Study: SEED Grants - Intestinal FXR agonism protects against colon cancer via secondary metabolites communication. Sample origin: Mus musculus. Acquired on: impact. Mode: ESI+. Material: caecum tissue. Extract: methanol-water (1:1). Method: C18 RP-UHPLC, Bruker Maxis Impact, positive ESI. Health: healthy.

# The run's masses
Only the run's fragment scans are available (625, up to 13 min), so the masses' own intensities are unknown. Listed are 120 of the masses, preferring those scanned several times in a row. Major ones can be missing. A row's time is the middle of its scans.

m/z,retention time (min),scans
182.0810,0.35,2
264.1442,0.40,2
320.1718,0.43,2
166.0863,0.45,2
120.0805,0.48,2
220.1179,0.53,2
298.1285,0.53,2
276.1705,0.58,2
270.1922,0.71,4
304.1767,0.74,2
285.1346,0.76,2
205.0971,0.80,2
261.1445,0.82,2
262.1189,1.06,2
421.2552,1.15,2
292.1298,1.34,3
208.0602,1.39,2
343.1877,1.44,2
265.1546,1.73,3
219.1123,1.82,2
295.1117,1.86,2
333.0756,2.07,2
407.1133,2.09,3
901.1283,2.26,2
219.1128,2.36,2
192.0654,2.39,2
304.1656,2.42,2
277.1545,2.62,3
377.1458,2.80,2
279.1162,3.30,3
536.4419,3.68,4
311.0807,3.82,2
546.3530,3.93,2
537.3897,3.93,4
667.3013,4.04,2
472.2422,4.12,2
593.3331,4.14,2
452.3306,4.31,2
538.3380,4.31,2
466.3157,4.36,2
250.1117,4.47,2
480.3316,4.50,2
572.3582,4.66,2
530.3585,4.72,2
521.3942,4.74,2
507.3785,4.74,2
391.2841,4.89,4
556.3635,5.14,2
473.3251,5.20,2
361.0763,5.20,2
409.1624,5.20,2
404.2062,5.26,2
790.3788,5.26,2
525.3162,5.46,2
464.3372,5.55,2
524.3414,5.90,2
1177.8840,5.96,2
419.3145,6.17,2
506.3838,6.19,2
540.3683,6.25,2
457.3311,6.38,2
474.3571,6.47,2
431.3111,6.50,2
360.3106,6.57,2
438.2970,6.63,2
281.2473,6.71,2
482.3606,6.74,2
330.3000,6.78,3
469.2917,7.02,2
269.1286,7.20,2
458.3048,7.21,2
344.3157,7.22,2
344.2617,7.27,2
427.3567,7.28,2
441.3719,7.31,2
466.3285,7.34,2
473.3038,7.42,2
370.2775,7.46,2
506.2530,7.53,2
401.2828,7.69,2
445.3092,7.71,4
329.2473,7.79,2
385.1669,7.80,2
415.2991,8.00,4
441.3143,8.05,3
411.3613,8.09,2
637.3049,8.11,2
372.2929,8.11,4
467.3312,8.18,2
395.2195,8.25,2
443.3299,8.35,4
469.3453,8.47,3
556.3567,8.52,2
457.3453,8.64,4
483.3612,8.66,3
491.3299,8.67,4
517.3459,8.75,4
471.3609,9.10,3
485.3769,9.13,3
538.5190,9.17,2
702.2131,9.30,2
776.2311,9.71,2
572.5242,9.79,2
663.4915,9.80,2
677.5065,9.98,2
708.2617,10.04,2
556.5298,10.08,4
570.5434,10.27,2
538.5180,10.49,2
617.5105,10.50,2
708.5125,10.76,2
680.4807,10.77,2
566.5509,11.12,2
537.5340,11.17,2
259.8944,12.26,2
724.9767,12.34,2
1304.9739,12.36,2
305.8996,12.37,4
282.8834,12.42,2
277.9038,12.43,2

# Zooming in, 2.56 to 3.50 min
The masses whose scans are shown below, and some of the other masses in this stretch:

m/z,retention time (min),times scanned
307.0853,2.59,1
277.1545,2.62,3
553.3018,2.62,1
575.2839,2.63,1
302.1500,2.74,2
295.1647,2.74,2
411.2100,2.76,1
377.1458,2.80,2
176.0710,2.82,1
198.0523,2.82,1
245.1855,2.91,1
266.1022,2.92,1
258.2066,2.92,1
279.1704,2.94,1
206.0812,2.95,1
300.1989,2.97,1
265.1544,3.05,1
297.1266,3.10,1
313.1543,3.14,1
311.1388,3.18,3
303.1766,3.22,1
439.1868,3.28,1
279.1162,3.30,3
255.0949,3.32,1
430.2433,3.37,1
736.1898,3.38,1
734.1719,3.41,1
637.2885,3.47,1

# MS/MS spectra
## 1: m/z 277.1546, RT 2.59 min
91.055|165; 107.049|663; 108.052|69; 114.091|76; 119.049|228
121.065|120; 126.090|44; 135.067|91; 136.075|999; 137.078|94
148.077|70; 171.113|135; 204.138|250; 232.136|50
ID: Formula C15H20N2O3, ion [M+H]+. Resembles Cyclo(Tyr-Leu) (CC(C)CC1NC(=O)C(Cc2ccc(O)cc2)NC1=O) but not peak for peak; possibly an isomer. Belongs to Organic acids and derivatives > Carboxylic acids and derivatives.
Fragment ions: 107.049 = C7H7O+ loss of C8H14N2O2; 114.091 = C6H12NO+ loss of C9H9NO2; 119.049 = C8H7O+ loss of C7H14N2O2; 121.065 = C8H9O+ loss of C7H12N2O2; 136.075 = C8H10NO+ loss of C7H11NO2; 171.113 = C8H15N2O2+ loss of C7H6O; 204.138 = C13H18NO+ loss of C2H3NO2

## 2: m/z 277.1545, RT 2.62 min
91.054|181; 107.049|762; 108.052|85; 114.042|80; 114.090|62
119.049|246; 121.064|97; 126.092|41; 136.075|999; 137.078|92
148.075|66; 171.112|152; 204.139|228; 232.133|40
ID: Formula C15H20N2O3, ion [M+H]+. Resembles Cyclo(Tyr-Leu) (CC(C)CC1NC(=O)C(Cc2ccc(O)cc2)NC1=O) but not peak for peak; possibly an isomer. (Organic acids and derivatives > Carboxylic acids and derivatives).
Fragment ions: 91.054 = C7H7+ loss of C8H14N2O3; 107.049 = C7H7O+ loss of C8H14N2O2; 119.049 = C8H7O+ loss of C7H14N2O2; 121.064 = C8H9O+ loss of C7H12N2O2; 126.092 = C7H12NO+ loss of C8H9NO2; 136.075 = C8H10NO+ loss of C7H11NO2; 148.075 = C9H10NO+ loss of C6H11NO2; 171.112 = C8H15N2O2+ loss of C7H6O; 204.139 = C13H18NO+ loss of C2H3NO2; 232.133 = C14H18NO2+ loss of CH3NO

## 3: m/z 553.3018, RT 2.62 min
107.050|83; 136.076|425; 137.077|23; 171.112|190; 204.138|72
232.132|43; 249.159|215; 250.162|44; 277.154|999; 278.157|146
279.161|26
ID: Appears at about the same time as scan 1, and together they fit one molecule, C15H20N2O3, as [M+H]+ there and [2M+H]+ here. That would make the ion C30H41N4O6+.
Fragment ions: 136.076 = C8H10NO+; 171.112 = C8H15N2O2+; 204.138 = C13H18NO+; 249.159 = C14H21N2O2+; 277.154 = C15H21N2O3+

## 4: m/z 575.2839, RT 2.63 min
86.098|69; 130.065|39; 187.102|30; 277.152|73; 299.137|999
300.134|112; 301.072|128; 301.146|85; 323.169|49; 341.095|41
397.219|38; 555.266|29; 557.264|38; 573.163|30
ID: Comes out with scan 1, and the two masses fit one molecule, C15H20N2O3, as [M+H]+ there and [2M+Na]+ here. The ion is then C30H40N4NaO6+.
Fragment ions: 277.152 = C13H22N2NaO3+; 299.137 = C15H20N2NaO3+

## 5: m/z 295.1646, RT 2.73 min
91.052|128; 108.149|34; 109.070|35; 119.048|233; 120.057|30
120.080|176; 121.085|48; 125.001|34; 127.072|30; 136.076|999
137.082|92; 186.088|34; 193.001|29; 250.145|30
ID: [M+H]+ of C15H22N2O4: H-Tyr-Leu-OH, CC(C)CC(NC(=O)C(N)Cc1ccc(O)cc1)C(=O)O, or an isomer much like it. (p = 0.91). Likely class: Carboxylic acids and derivatives.
Ranked candidates for C15H22N2O4 [M+H]+: 39% H-Tyr-Leu-OH, CC(C)CC(NC(=O)C(N)Cc1ccc(O)cc1)C(=O)O; 9% H-Tyr-Ile-OH, CCC(C)C(NC(=O)C(N)Cc1ccc(O)cc1)C(=O)O; 52% other
Fragment ions: 119.048 = C8H7O+ loss of C7H16N2O3; 120.080 = C8H10N+ loss of C7H13NO4; 136.076 = C8H10NO+ loss of C7H13NO3

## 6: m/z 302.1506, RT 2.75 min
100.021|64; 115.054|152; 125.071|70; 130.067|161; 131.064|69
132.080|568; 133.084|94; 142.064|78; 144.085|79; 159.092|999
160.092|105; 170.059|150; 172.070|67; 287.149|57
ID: Best ion formula, uncertain: C16H20N3O3+. A better scan would help confirm this.

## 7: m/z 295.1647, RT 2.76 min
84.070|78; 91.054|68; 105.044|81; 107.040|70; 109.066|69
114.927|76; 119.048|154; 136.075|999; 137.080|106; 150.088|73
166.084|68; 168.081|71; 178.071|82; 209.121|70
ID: Likely formula C15H22N2O4 ([M+H]+, ion C15H23N2O4+). (p = 0.94). Likely class: Carboxylic acids and derivatives.
Fragment ions: 91.054 = C7H7+; 105.044 = C6H5N2+ loss of C9H18O4; 136.075 = C8H10NO+ loss of C7H13NO3; 168.081 = C12H10N+

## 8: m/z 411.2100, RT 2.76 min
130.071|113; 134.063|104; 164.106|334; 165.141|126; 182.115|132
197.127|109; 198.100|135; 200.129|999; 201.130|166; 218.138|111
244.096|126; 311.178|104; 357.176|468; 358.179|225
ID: Unassigned.

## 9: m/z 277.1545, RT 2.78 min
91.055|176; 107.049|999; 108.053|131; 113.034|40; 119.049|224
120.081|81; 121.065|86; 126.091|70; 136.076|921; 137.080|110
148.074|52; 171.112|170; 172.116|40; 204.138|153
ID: Tentative: Cyclo(Tyr-Leu) (C15H20N2O3, [M+H]+), CC(C)CC1NC(=O)C(Cc2ccc(O)cc2)NC1=O, or a close isomer. (Organic acids and derivatives > Carboxylic acids and derivatives).
Fragment ions: 107.049 = C7H7O+ loss of C8H14N2O2; 113.034 = C4H5N2O2+ loss of C11H16O; 119.049 = C8H7O+ loss of C7H14N2O2; 121.065 = C8H9O+ loss of C7H12N2O2; 126.091 = C7H12NO+ loss of C8H9NO2; 136.076 = C8H10NO+ loss of C7H11NO2; 171.112 = C8H15N2O2+ loss of C7H6O; 204.138 = C13H18NO+ loss of C2H3NO2

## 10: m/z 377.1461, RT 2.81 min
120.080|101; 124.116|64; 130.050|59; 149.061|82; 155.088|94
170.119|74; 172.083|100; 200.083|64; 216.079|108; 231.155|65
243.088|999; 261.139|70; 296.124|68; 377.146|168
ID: Tentatively Riboflavin, Cc1cc2nc3c(=O)[nH]c(=O)nc-3n(CC(O)C(O)C(O)CO)c2cc1C (C17H20N4O6, [M+H]+). (p = 0.58).
Ranked candidates for C17H20N4O6 [M+H]+: 58% Riboflavin, Cc1cc2nc3c(=O)[nH]c(=O)nc-3n(CC(O)C(O)C(O)CO)c2cc1C; 5% Cc1ccc2c(nc3c(=O)[nH]c(=O)nc-3n2CC(O)C(O)C(O)CO)c1C; 37% other
Fragment ions: 120.080 = C8H10N+; 130.050 = C5H8NO3+; 243.088 = C12H11N4O2+ loss of C5H10O4; 296.124 = C13H18N3O5+ loss of C4H3NO; 377.146 = C17H21N4O6+ (precursor)

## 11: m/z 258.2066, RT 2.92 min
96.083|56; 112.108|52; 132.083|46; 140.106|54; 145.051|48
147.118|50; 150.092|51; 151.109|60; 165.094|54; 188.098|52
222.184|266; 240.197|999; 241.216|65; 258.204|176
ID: Likely formula C14H27NO3 ([M+H]+, ion C14H28NO3+).

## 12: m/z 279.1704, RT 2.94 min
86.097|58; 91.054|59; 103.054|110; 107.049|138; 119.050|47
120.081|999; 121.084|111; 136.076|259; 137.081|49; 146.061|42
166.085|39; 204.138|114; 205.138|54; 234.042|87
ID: [M+H]+ of C15H22N2O3; probably H-Ile-Phe, CCC(C)C(N)C(=O)NC(Cc1ccccc1)C(=O)O or a near isomer. (p = 0.79). Likely class: Carboxylic acids and derivatives.
Fragment ions: 86.097 = C5H12N+ loss of C10H11NO3; 91.054 = C7H7+ loss of C8H16N2O3; 103.054 = C8H7+ loss of C7H16N2O3; 107.049 = C7H7O+ loss of C8H16N2O2; 119.050 = C8H7O+ loss of C7H16N2O2; 120.081 = C8H10N+ loss of C7H13NO3; 136.076 = C8H10NO+ loss of C7H13NO2; 204.138 = C13H18NO+ loss of C2H5NO2

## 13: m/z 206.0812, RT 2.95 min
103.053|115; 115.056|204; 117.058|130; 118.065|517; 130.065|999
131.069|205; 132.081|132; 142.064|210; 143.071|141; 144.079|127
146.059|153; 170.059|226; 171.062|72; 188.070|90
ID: Indolelactic acid, C11H11NO3, [M+H]+, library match (level 2). SMILES O=C(O)C(O)Cc1c[nH]c2ccccc12. Class: Indoles and derivatives.
Fragment ions: 103.053 = C8H7+ loss of C3H5NO3; 117.058 = C8H7N+•; 118.065 = C8H8N+ loss of C3H4O3; 130.065 = C9H8N+ indolylmethyl (quinolinium); 132.081 = C9H10N+ loss of C2H2O3; 142.064 = C10H8N+ loss of CH2O2 + H2O; 146.059 = C9H8NO+ loss of C2H4O2; 170.059 = C11H8NO+ loss of 2 H2O; 188.070 = C11H10NO2+ loss of H2O

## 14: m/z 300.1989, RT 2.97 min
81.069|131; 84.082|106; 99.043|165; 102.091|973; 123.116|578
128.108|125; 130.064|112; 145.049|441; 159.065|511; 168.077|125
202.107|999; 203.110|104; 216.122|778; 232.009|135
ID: Probably not a sample metabolite as such: magnesium adduct ion, MgC12H31NO4Na+. (p = 0.56)

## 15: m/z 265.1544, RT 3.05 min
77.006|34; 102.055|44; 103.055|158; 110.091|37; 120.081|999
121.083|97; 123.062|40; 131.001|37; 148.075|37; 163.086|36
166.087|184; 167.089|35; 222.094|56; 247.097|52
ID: Likely formula C14H20N2O3 ([M+H]+, ion C14H21N2O3+). (p = 0.80). Likely class: Carboxylic acids and derivatives. A better scan would help confirm this.
Fragment ions: 102.055 = C4H8NO2+ loss of C10H13NO; 103.055 = C8H7+ loss of C6H14N2O3; 120.081 = C8H10N+ loss of C6H11NO3; 166.087 = C9H12NO2+ loss of C5H9NO

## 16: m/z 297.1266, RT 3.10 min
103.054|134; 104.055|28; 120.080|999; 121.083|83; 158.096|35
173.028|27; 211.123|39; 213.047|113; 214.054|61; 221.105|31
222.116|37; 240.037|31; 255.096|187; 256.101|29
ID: [M+H]+ of C14H20N2O3S; probably H-Phe-Met-OH, CSCCC(NC(=O)C(N)Cc1ccccc1)C(=O)O or a near isomer. (p = 0.81).
Ranked candidates for C14H20N2O3S [M+H]+: 48% H-Phe-Met-OH, CSCCC(NC(=O)C(N)Cc1ccccc1)C(=O)O; 52% other
Fragment ions: 103.054 = C8H7+ loss of C6H14N2O3S; 120.080 = C8H10N+ loss of C6H11NO3S; 213.047 = C12H9N2S+; 214.054 = C9H12NO3S+ loss of C5H9N

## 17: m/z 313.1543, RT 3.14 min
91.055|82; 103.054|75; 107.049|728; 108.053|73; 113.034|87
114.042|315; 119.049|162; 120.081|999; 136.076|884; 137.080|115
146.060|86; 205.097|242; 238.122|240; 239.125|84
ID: Likely formula C18H20N2O3 ([M+H]+, ion C18H21N2O3+). (p = 0.94).
Fragment ions: 91.055 = C7H7+; 103.054 = C8H7+; 107.049 = C7H7O+; 113.034 = C4H5N2O2+; 119.049 = C8H7O+ loss of C10H14N2O2; 120.081 = C8H10N+ loss of C10H11NO3; 136.076 = C8H10NO+ loss of C10H11NO2; 146.060 = C9H8NO+ loss of C9H13NO2; 205.097 = C11H13N2O2+ loss of C7H8O; 238.122 = C16H16NO+ loss of C2H5NO2

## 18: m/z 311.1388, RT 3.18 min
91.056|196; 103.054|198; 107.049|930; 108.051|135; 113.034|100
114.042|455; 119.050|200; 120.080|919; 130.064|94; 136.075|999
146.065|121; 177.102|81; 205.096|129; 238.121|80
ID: [M+H]+ of C18H18N2O3; probably cyclo(L-Tyr-Phe), O=C1NC(Cc2ccc(O)cc2)C(=O)NC1Cc1ccccc1 or a near isomer. (p = 0.72). Likely class: Carboxylic acids and derivatives.
Fragment ions: 103.054 = C8H7+; 107.049 = C7H7O+; 113.034 = C4H5N2O2+ loss of C14H14O; 120.080 = C8H10N+ loss of C10H9NO3; 130.064 = C9H8N+ loss of C9H11NO3; 136.075 = C8H10NO+ loss of C10H9NO2; 177.102 = C10H13N2O+ loss of C8H6O2; 205.096 = C11H13N2O2+ loss of C7H6O

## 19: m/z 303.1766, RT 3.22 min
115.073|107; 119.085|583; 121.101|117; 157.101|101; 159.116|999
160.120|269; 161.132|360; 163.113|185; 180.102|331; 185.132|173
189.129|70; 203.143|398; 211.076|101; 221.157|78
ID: Best ion formula, uncertain: C11H23N6O4+. The call may need more than this one scan. Much of the strong signal is not assigned to this ion.

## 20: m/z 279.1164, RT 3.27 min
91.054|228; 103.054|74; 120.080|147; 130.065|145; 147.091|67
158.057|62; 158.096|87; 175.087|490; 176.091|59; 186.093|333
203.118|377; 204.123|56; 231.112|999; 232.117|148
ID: Likely formula C14H18N2O2S ([M+H]+, ion C14H19N2O2S+). (p = 0.96). Likely class: Carboxylic acids and derivatives.
Ranked candidates for C14H18N2O2S [M+H]+: 21% 3-benzyl-6-(2-methylsulfanylethyl)piperazine-2,5-dione, CSCCC1NC(=O)C(Cc2ccccc2)NC1=O (in silico); 79% other
Fragment ions: 91.054 = C7H7+ loss of C7H12N2O2S; 103.054 = C8H7+ loss of C6H12N2O2S; 130.065 = C9H8N+ loss of C5H11NO2S; 147.091 = C9H11N2+ loss of C5H8O2S; 158.096 = C11H12N+ loss of C3H7NO2S; 175.087 = C10H11N2O+ loss of C4H8OS; 203.118 = C12H15N2O+ loss of C2H4OS; 231.112 = C13H15N2O2+ loss of CH4S

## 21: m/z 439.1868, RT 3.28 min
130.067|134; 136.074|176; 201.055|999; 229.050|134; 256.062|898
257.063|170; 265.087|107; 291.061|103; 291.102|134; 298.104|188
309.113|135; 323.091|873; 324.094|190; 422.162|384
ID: Best ion formula, uncertain: C24H27N2O6+. A better scan would help confirm this.

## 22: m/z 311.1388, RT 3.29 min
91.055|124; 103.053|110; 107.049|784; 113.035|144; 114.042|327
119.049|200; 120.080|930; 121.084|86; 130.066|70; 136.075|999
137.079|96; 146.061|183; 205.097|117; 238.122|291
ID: [M+H]+ of C18H18N2O3; probably cyclo(L-Tyr-Phe), O=C1NC(Cc2ccc(O)cc2)C(=O)NC1Cc1ccccc1 or a near isomer. (p = 0.74). Likely class: Carboxylic acids and derivatives.
Fragment ions: 91.055 = C7H7+; 103.053 = C8H7+; 107.049 = C7H7O+; 113.035 = C4H5N2O2+ loss of C14H14O; 119.049 = C8H7O+ loss of C10H12N2O2; 120.080 = C8H10N+ loss of C10H9NO3; 136.075 = C8H10NO+ loss of C10H9NO2; 146.061 = C9H8NO+ loss of C9H11NO2; 205.097 = C11H13N2O2+ loss of C7H6O; 238.122 = C16H16NO+ loss of C2H3NO2

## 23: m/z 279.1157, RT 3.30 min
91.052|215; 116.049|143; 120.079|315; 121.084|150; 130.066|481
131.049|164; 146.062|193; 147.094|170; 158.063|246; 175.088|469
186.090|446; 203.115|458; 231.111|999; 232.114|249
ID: Ion formula C14H19N2O2S+; adduct and structure open. A better scan would help confirm this.

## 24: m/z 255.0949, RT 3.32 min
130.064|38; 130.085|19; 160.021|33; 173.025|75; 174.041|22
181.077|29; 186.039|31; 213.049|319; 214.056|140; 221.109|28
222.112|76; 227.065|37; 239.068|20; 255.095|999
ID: Losses from the precursor: C2H4 to 227.065, C3H6 to 213.049. Small ions: 174.041 C7H4N5O+.

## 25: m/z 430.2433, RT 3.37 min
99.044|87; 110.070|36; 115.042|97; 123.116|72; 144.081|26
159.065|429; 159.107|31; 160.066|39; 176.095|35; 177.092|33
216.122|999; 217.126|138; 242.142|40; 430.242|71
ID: [M+H]+ of C21H35NO8, probably COC(=O)CCC(=O)OCCN1C(C)(C)CC(OC(=O)CCC(=O)OC)CC1(C)C. (p = 0.76).
Ranked candidates for C21H35NO8 [M+H]+: 76% COC(=O)CCC(=O)OCCN1C(C)(C)CC(OC(=O)CCC(=O)OC)CC1(C)C; 24% other
Fragment ions: 99.044 = C5H7O2+; 123.116 = C9H15+; 159.065 = C7H11O4+; 216.122 = C10H18NO4+; 430.242 = C21H36NO8+ (precursor)

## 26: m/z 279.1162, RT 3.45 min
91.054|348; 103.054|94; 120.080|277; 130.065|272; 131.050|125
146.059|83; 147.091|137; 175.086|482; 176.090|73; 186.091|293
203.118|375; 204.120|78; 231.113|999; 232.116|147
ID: Likely formula C14H18N2O2S ([M+H]+, ion C14H19N2O2S+). (p = 0.96).
Ranked candidates for C14H18N2O2S [M+H]+: 21% 3-benzyl-6-(2-methylsulfanylethyl)piperazine-2,5-dione, CSCCC1NC(=O)C(Cc2ccccc2)NC1=O (in silico); 79% other
Fragment ions: 91.054 = C7H7+ loss of C7H12N2O2S; 103.054 = C8H7+ loss of C6H12N2O2S; 120.080 = C8H10N+ loss of C6H9NO2S; 130.065 = C9H8N+ loss of C5H11NO2S; 131.050 = C9H7O+ loss of C5H12N2OS; 147.091 = C9H11N2+ loss of C5H8O2S; 175.086 = C10H11N2O+ loss of C4H8OS; 186.091 = C12H12NO+ loss of C2H7NOS; 203.118 = C12H15N2O+ loss of C2H4OS; 231.113 = C13H15N2O2+ loss of CH4S

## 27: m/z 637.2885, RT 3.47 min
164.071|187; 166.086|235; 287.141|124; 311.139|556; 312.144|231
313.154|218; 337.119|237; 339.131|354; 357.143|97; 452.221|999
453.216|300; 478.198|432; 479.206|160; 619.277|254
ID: Likely formula C33H40N4O9 ([M+H]+, ion C33H41N4O9+). (p = 0.93).
Ranked candidates for C33H40N4O9 [M+H]+: 6% CC1=C(CCC(=O)O)C(=Cc2[nH]c(CC3NC(=O)C(C(O)CO)=C3C)c(C)c2CCC(=O)O)N=C1C=C1NC(=O)C(C)=C1CCO (in silico); 4% Cc1c(C=O)[nH]c(Cc2[nH]c3c(c2C)C(=O)C(C(=O)O)C3c2[nH]c(CC3NC(=O)C(CO)C3C)c(C)c2CCC(=O)O)c1CCO (in silico); 90% other
Fragment ions: 164.071 = C9H10NO2+; 166.086 = C9H12NO2+; 287.141 = C19H17N3+•; 311.139 = C18H19N2O3+; 313.154 = C18H21N2O3+; 337.119 = C19H17N2O4+; 339.131 = C16H21NO7+•; 357.143 = C19H21N2O5+; 452.221 = C30H30NO3+ loss of C3H11N3O6; 453.216 = C29H29N2O3+ loss of C4H12N2O6; 479.206 = C28H31O7+ loss of C5H10N4O2; 619.277 = C33H39N4O8+ loss of H2O

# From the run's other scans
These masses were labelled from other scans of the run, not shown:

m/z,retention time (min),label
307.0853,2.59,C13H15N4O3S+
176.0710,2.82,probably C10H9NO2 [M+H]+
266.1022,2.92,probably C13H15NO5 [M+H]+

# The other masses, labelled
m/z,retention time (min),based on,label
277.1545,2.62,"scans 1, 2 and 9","tentatively Cyclo(Tyr-Leu) or an isomer, C15H20N2O3 [M+H]+"
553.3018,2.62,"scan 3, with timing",probably [2M+H]+ of the molecule that gives 277.1545 (tentatively Cyclo(Tyr-Leu) or an isomer)
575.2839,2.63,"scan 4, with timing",probably [2M+Na]+ of the molecule that gives 277.1545 (tentatively Cyclo(Tyr-Leu) or an isomer)
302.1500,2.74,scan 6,tentatively C16H20N3O3+
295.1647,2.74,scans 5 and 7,"H-Tyr-Leu-OH or an isomer, C15H22N2O4 [M+H]+"
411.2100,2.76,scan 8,unassigned
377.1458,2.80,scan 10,"tentatively Riboflavin, C17H20N4O6 [M+H]+"
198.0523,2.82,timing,probably [M+Na]+ of the molecule that gives 176.0710 (C10H9NO2)
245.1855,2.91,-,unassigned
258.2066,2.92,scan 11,probably C14H27NO3 [M+H]+
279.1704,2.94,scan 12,"likely H-Ile-Phe or an isomer, C15H22N2O3 [M+H]+"
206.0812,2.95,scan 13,"putatively Indolelactic acid, C11H11NO3 [M+H]+"
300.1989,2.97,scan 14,probably a magnesium adduct ion
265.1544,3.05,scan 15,probably C14H20N2O3 [M+H]+
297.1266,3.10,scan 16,"likely H-Phe-Met-OH or an isomer, C14H20N2O3S [M+H]+"
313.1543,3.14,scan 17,probably C18H20N2O3 [M+H]+
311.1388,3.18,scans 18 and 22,"likely cyclo(L-Tyr-Phe) or an isomer, C18H18N2O3 [M+H]+"
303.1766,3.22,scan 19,tentatively C11H23N6O4+ (the spectrum may be mixed)
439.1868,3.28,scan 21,tentatively C24H27N2O6+
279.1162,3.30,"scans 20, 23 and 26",probably C14H18N2O2S [M+H]+
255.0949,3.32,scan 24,unassigned
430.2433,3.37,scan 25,"likely COC(=O)CCC(=O)OCCN1C(C)(C)CC(OC(=O)CCC(=O)OC)CC1(C)C, C21H35NO8 [M+H]+, usually a lab contaminant"
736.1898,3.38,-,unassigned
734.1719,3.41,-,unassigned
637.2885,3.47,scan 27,probably C33H40N4O9 [M+H]+

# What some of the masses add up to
- At 2.62 min, 3 masses probably come from one molecule, tentatively Cyclo(Tyr-Leu) or an isomer (C15H20N2O3): 277.1545 [M+H]+, 553.3018 [2M+H]+ and 575.2839 [2M+Na]+.
- At 2.82 min, 2 masses probably come from one molecule, C10H9NO2: 176.0710 [M+H]+ and 198.0523 [M+Na]+.